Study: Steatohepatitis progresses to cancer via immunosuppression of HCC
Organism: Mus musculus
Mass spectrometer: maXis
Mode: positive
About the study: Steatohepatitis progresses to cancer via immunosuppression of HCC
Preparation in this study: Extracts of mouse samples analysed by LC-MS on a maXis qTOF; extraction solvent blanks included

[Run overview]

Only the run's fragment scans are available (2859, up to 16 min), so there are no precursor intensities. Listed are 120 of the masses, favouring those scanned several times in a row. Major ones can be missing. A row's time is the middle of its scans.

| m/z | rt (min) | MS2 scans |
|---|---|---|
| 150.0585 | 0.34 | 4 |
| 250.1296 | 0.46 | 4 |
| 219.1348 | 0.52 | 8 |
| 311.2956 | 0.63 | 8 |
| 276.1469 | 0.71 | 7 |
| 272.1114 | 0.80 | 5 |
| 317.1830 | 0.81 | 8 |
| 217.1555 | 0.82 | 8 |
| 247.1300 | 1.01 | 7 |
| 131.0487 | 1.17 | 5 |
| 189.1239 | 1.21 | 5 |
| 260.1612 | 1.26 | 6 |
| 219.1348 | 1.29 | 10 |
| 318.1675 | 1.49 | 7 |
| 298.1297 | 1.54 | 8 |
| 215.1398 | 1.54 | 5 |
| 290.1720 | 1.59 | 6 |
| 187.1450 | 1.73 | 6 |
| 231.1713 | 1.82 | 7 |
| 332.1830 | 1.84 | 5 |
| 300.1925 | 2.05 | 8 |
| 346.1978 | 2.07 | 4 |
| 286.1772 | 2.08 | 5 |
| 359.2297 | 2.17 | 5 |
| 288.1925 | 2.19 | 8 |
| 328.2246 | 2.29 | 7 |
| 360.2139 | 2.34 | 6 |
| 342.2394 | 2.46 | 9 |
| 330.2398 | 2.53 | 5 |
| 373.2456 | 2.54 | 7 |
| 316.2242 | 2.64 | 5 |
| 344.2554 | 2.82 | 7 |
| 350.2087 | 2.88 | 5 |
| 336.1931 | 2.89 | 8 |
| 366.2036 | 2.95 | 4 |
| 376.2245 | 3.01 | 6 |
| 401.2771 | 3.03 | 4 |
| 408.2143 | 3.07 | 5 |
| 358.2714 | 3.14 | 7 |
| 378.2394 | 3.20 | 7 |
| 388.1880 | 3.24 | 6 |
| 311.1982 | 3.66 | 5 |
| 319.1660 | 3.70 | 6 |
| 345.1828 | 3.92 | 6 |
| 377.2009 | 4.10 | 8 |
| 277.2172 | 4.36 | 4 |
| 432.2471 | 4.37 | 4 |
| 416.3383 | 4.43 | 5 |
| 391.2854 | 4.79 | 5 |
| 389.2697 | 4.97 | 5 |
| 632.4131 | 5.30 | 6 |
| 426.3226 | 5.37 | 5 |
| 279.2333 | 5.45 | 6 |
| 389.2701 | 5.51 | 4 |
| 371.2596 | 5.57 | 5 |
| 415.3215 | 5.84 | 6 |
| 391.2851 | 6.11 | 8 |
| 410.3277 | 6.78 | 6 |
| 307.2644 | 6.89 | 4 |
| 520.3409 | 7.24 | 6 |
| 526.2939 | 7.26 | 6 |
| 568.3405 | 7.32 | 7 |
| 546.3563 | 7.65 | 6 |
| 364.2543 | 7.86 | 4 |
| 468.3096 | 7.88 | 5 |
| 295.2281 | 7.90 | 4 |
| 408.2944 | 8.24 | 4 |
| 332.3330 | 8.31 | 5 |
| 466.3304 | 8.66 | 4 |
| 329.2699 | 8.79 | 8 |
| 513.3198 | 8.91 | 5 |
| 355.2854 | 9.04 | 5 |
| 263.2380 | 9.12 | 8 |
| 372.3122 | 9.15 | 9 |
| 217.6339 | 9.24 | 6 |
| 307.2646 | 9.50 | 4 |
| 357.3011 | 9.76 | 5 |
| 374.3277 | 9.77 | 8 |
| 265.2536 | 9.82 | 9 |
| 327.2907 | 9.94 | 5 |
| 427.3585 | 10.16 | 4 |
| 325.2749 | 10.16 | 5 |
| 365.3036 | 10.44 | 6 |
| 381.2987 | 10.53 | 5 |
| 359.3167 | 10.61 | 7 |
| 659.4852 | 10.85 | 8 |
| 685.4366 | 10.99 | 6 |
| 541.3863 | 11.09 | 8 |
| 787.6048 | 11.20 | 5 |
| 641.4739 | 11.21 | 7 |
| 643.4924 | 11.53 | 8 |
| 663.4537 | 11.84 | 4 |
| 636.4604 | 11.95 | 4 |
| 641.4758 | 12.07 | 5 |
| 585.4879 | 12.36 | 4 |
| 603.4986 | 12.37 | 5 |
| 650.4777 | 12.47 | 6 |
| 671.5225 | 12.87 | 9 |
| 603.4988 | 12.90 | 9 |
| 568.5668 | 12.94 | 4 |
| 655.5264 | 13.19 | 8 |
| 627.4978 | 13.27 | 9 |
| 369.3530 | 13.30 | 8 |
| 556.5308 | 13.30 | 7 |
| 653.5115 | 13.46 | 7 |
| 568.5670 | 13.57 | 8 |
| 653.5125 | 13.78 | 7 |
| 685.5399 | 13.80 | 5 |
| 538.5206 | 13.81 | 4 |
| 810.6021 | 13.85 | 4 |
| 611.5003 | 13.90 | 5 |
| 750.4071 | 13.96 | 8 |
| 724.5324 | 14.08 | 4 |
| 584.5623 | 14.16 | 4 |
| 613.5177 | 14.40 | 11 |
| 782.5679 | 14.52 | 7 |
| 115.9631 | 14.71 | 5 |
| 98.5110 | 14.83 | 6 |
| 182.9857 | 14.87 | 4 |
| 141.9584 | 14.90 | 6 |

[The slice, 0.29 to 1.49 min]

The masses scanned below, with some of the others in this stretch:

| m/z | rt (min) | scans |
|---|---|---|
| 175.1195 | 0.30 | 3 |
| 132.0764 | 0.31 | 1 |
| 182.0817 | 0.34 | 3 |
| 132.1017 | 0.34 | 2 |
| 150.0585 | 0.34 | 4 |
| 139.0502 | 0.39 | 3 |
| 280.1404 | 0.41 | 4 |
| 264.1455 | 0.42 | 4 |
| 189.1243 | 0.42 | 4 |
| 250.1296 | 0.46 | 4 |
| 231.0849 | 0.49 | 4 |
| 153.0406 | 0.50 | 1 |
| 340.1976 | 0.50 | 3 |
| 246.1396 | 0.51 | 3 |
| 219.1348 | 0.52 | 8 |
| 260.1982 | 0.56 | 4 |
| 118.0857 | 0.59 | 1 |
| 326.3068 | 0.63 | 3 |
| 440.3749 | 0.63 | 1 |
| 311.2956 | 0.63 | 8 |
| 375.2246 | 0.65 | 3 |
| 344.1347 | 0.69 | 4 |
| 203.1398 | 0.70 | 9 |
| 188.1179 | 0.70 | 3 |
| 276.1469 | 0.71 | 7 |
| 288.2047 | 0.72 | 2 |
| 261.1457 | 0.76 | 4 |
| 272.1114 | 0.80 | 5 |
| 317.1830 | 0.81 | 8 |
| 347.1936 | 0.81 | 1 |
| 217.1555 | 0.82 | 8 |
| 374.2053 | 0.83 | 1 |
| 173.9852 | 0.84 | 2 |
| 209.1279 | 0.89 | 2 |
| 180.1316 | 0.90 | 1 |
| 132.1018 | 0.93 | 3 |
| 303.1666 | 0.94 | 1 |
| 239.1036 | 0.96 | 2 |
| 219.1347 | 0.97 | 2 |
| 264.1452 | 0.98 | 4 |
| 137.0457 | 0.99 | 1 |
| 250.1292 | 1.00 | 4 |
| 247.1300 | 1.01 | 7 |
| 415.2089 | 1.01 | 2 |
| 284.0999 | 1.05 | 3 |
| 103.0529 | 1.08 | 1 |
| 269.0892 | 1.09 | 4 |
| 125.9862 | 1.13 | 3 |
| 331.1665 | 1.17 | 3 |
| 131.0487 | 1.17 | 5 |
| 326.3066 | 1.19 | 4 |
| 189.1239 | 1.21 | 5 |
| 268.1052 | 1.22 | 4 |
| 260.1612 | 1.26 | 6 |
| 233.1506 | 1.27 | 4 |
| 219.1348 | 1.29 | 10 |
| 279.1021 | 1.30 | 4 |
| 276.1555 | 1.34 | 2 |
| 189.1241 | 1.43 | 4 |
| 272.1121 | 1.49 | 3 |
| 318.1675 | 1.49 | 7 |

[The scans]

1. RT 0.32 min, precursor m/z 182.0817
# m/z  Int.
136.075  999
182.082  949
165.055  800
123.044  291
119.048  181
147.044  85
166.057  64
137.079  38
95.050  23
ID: C9H11NO3, seen as [M+H]+. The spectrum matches Tyrosine, NC(Cc1ccc(O)cc1)C(=O)O (MSI level 2).
Annotated peaks:
- 95.050 = C6H7O+
- 119.048 = C8H7O+
- 123.044 = C7H7O2+
- 136.075 = C8H10NO+
- 147.044 = C9H7O2+
- 165.055 = C9H9O3+
- 182.082 = C9H12NO3+ (precursor)

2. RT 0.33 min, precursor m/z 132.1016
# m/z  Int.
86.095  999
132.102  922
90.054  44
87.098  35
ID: Best ion formula, uncertain: C6H14NO2+. This scan alone may not settle the call.

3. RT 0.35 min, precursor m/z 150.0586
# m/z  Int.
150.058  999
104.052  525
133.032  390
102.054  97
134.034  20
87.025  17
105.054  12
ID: Ion formula C5H12NO2S+; adduct and structure open. Confidence 1.00.
Annotated peaks:
- 102.054 = C4H8NO2+
- 104.052 = C4H10NS+
- 133.032 = C5H9O2S+
- 150.058 = C5H12NO2S+ (precursor)

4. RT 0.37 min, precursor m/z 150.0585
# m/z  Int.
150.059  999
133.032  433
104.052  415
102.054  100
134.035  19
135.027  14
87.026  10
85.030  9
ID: Ion formula C5H12NO2S+; adduct and structure open. Confidence 1.00.
Annotated peaks:
- 102.054 = C4H8NO2+
- 104.052 = C4H10NS+
- 133.032 = C5H9O2S+
- 150.059 = C5H12NO2S+ (precursor)

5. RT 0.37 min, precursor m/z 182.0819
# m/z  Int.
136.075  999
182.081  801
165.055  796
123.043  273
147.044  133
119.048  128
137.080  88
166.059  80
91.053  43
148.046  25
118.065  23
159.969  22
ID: Tyrosine, C9H11NO3, [M+H]+, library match (level 2). SMILES NC(Cc1ccc(O)cc1)C(=O)O Isomers are not excluded.
Annotated peaks:
- 91.053 = C7H7+
- 119.048 = C8H7O+
- 123.043 = C7H7O2+
- 136.075 = C8H10NO+
- 147.044 = C9H7O2+
- 165.055 = C9H9O3+
- 182.081 = C9H12NO3+ (precursor)

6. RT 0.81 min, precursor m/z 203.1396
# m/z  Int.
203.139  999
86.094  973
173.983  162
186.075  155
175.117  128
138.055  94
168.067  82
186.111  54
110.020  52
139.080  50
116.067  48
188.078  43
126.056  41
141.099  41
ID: Ion C9H19N2O3+, likely [M+H]+ of C9H18N2O3; structure open. Some main peaks are unassigned, so the spectrum may be mixed.

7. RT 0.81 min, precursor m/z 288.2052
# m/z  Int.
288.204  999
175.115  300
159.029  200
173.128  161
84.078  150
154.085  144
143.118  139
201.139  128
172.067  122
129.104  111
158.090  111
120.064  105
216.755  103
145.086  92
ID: By mass alone: 143.118 C7H15N2O+. Formula: undetermined. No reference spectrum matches.

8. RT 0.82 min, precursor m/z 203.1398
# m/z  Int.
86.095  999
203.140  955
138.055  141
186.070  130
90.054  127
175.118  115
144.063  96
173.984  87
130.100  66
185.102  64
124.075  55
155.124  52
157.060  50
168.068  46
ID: Ion C9H19N2O3+, likely [M+H]+ of C9H18N2O3; structure open.

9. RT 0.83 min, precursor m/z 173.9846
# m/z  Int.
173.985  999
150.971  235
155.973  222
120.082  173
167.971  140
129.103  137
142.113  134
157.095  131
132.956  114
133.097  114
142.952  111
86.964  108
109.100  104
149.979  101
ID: Precursor loses H2O to 155.973. Formula: undetermined. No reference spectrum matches.

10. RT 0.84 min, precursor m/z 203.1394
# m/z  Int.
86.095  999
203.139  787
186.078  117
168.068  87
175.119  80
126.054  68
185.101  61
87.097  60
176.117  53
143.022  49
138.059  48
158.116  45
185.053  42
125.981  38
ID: Ion C9H19N2O3+, likely [M+H]+ of C9H18N2O3; structure open. Some main peaks are unassigned, so the spectrum may be mixed.

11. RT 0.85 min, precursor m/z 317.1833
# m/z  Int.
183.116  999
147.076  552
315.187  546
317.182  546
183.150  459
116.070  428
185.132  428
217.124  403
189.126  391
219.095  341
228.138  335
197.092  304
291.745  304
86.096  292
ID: By mass alone: 147.076 C5H11N2O3+, 116.070 C5H10NO2+, 86.096 C5H12N+. Formula: undetermined. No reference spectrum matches.

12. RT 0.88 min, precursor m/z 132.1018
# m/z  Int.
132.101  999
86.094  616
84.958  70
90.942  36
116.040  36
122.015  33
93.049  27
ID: Ion formula C6H14NO2+; adduct and structure open.

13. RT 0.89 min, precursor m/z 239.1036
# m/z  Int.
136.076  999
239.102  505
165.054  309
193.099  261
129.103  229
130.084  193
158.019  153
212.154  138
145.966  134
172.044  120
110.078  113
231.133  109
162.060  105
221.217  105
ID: Tentatively Gly-Tyr, NCC(=O)NC(Cc1ccc(O)cc1)C(=O)O or a related isomer (C11H14N2O4, [M+H]+).

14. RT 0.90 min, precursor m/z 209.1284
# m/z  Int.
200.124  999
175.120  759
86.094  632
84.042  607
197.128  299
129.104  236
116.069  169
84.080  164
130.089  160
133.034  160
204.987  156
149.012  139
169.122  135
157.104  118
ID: By mass alone: 116.069 C5H10NO2+, 84.080 C5H10N+. Formula: undetermined. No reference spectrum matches.

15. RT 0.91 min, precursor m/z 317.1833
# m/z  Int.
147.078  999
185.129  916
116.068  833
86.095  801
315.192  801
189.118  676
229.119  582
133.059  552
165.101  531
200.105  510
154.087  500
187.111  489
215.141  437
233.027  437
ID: Best ion formula, uncertain: C13H25N4O5+. This spectrum alone may not be enough to confirm it.

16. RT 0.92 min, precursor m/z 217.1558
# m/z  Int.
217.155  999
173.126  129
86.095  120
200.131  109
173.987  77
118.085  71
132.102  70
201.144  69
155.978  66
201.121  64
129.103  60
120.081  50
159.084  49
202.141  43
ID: Ion formula C10H21N2O3+; adduct and structure open. This scan alone may not settle the call.

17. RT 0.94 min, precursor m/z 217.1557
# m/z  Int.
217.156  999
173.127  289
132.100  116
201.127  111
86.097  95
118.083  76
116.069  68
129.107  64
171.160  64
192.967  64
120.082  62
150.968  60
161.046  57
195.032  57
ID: Ion formula C10H21N2O3+; adduct and structure open. This scan alone may not settle the call.

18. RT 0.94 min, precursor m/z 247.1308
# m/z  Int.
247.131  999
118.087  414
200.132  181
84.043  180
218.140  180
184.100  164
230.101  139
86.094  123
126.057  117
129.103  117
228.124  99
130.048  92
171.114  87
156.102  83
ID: Precursor loses C5H7NO3 to 118.087. By mass alone: 156.102 C8H14NO2+, 129.103 C6H13N2O+, 118.087 C5H12NO2+, 84.043 C4H6NO+. Formula: undetermined. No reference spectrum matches.

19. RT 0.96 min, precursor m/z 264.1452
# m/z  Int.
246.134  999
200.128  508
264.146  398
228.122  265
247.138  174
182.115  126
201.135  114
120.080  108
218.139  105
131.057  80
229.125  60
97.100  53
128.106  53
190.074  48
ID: Ion C11H22NO6+, likely [M+H]+ of C11H21NO6; structure open. Confidence 0.97. Class: Carboxylic acids and derivatives.
Candidates for C11H21NO6 [M+H]+, with the chance of each:
- CC(C)CC(NCC(=O)C(O)C(O)CO)C(=O)O (19%)
- CC(C)CC(NCC1(O)OCC(O)C1O)C(=O)O (in silico) (11%)
- CCC(C)C(NCC(=O)C(O)C(O)CO)C(=O)O (4%)
- not listed (66%)
Annotated peaks:
- 120.080 = C8H10N+
- 200.128 = C10H18NO3+
- 228.122 = C11H18NO4+
- 246.134 = C11H20NO5+
- 264.146 = C11H22NO6+ (precursor)

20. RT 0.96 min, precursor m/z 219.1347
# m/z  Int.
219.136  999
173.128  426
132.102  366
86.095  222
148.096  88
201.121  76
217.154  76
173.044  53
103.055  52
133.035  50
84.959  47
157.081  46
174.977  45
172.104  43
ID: Precursor loses CH2O2 to 173.128. By mass alone: 148.096 C6H14NO3+, 132.102 C6H14NO2+. Formula: undetermined. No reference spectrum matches.

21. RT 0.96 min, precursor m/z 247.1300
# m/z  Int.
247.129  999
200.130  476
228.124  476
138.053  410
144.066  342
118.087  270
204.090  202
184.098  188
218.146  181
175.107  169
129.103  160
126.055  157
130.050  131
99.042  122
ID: Best ion formula, uncertain: C10H19N2O5+. This scan alone may not settle the call.

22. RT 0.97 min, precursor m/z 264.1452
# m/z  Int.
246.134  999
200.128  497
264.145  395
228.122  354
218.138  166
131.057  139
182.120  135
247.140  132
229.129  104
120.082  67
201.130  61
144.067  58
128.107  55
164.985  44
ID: Ion C11H22NO6+, likely [M+H]+ of C11H21NO6; structure open. Confidence 0.96. Class: Carboxylic acids and derivatives.
Candidates for C11H21NO6 [M+H]+, with the chance of each:
- CC(C)CC(NCC(=O)C(O)C(O)CO)C(=O)O (19%)
- CC(C)CC(NCC1(O)OCC(O)C1O)C(=O)O (in silico) (11%)
- CCC(C)C(NCC(=O)C(O)C(O)CO)C(=O)O (4%)
- not listed (66%)
Annotated peaks:
- 128.107 = C7H14NO+
- 200.128 = C10H18NO3+
- 218.138 = C10H20NO4+
- 228.122 = C11H18NO4+
- 246.134 = C11H20NO5+
- 264.145 = C11H22NO6+ (precursor)

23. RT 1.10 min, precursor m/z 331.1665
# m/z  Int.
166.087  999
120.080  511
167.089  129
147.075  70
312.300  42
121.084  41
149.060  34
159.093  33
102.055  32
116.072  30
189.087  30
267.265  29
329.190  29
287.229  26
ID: Ion formula C18H23N2O4+; adduct and structure open. Confidence 1.00. Class: Carboxylic acids and derivatives.
Annotated peaks:
- 120.080 = C8H10N+
- 166.087 = C9H12NO2+

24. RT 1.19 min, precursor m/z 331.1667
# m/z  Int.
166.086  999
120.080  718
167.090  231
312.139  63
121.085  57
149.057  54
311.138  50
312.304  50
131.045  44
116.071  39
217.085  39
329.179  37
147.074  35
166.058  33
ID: Ion formula C18H23N2O4+; adduct and structure open. Confidence 1.00.
Annotated peaks:
- 120.080 = C8H10N+
- 131.045 = C4H7N2O3+
- 166.086 = C9H12NO2+

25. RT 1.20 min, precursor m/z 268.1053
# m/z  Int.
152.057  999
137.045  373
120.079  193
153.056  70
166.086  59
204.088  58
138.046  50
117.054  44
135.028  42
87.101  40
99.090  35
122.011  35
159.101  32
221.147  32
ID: Ion formula C10H14N5O4+; adduct and structure open. Confidence 0.99.
Candidates for C10H13N5O4 [M+H]+, with the chance of each:
- 2'-Deoxyguanosine, N=c1nc(O)c2ncn(C3CC(O)C(CO)O3)c2[nH]1 (26%)
- Oxetanocin G, N=c1nc(O)c2ncn(C3OC(CO)C3CO)c2[nH]1 (9%)
- not listed (65%)
Annotated peaks:
- 117.054 = C5H9O3+
- 137.045 = C5H5N4O+
- 152.057 = C5H6N5O+
- 204.088 = C9H10N5O+

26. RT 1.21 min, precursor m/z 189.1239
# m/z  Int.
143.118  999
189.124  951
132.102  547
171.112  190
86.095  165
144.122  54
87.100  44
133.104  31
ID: Ion C8H17N2O3+, likely [M+H]+ of C8H16N2O3; structure open. Confidence 1.00.
Candidates for C8H16N2O3 [M+H]+, with the chance of each:
- Gly-Ile, CCC(C)C(NC(=O)CN)C(=O)O (17%)
- not listed (83%)
Annotated peaks:
- 132.102 = C6H14NO2+
- 143.118 = C7H15N2O+
- 171.112 = C8H15N2O2+
- 189.124 = C8H17N2O3+ (precursor)

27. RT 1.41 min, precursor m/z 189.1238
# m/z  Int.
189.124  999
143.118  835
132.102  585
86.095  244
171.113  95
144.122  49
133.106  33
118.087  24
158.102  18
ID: Ion C8H17N2O3+, likely [M+H]+ of C8H16N2O3; structure open. Confidence 0.93.
Candidates for C8H16N2O3 [M+H]+, with the chance of each:
- Gly-Ile, CCC(C)C(NC(=O)CN)C(=O)O (15%)
- Gly-Leu, CC(C)CC(NC(=O)CN)C(=O)O (12%)
- not listed (73%)
Annotated peaks:
- 132.102 = C6H14NO2+
- 143.118 = C7H15N2O+
- 171.113 = C8H15N2O2+
- 189.124 = C8H17N2O3+ (precursor)

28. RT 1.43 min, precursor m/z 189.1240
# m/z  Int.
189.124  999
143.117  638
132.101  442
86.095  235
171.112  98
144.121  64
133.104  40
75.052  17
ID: Ion formula C8H17N2O3+; adduct and structure open. Confidence 1.00. Class: Carboxylic acids and derivatives.
Annotated peaks:
- 132.101 = C6H14NO2+
- 143.117 = C7H15N2O+
- 171.112 = C8H15N2O2+
- 189.124 = C8H17N2O3+ (precursor)

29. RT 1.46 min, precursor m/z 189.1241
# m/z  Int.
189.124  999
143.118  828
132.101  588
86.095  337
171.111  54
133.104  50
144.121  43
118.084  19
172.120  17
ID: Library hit: Gly-Leu; C8H16N2O3; [M+H]+; CC(C)CC(NC(=O)CN)C(=O)O. A positional isomer or stereoisomer could give the same spectrum.
Annotated peaks:
- 86.095 = C5H12N+
- 132.101 = C6H14NO2+
- 143.118 = C7H15N2O+
- 171.111 = C8H15N2O2+
- 189.124 = C8H17N2O3+ (precursor)

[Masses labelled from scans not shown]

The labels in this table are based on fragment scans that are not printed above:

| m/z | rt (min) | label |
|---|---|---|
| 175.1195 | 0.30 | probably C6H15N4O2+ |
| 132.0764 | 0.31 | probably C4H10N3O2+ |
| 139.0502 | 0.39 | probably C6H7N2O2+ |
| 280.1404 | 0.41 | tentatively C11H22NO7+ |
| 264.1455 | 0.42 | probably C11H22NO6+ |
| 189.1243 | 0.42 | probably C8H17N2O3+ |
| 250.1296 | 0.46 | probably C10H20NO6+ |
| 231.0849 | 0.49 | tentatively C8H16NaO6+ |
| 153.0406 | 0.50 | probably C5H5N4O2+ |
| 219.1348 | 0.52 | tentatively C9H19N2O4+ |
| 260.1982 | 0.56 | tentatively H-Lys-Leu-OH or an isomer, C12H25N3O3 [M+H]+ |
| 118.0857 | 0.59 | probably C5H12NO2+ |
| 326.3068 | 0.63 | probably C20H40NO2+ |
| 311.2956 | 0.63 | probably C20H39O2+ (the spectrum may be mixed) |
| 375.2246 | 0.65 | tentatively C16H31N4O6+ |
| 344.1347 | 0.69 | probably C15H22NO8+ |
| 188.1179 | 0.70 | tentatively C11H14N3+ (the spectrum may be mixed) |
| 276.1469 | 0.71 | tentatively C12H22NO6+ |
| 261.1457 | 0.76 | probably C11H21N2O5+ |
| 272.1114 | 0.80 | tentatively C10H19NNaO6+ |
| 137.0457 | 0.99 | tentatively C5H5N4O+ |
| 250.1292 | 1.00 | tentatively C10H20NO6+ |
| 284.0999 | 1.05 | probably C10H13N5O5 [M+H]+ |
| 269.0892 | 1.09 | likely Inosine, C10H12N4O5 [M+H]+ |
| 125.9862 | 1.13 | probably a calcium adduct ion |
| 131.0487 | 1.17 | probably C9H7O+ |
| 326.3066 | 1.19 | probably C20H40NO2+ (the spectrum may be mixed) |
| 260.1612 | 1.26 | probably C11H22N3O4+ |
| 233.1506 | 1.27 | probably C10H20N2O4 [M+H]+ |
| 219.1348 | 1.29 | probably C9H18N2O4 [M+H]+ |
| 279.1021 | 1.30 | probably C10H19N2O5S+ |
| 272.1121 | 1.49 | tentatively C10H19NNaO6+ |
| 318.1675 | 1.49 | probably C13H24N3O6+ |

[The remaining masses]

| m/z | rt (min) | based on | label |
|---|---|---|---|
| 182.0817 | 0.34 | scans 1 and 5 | putatively Tyrosine, C9H11NO3 [M+H]+ |
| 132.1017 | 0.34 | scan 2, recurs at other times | tentatively C6H14NO2+ (perhaps background, or a peak's tail) |
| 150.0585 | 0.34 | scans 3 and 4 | C5H12NO2S+ |
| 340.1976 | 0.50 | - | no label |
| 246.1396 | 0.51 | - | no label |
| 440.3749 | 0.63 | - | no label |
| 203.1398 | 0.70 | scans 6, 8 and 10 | probably C9H18N2O3 [M+H]+ (the spectrum may be mixed) |
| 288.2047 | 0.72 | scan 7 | no label |
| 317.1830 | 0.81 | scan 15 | tentatively C13H25N4O5+ |
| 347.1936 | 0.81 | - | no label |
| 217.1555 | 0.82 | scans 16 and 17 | probably C10H21N2O3+ |
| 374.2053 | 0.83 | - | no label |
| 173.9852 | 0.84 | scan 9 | no label |
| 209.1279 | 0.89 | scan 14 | no label |
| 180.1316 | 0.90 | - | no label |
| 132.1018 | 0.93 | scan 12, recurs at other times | probably C6H14NO2+ (perhaps background, or a peak's tail) |
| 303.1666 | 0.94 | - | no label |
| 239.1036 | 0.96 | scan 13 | tentatively Gly-Tyr or an isomer, C11H14N2O4 [M+H]+ |
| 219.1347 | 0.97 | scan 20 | no label |
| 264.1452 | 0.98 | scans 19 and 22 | probably C11H21NO6 [M+H]+ |
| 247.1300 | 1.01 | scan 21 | tentatively C10H19N2O5+ |
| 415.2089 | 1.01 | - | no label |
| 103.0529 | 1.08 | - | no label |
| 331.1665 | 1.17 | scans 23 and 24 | C18H23N2O4+ |
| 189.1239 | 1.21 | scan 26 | probably C8H16N2O3 [M+H]+ |
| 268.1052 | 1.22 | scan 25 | C10H14N5O4+ |
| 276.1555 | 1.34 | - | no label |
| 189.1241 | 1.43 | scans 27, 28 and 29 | putatively Gly-Leu or an isomer, C8H16N2O3 [M+H]+ |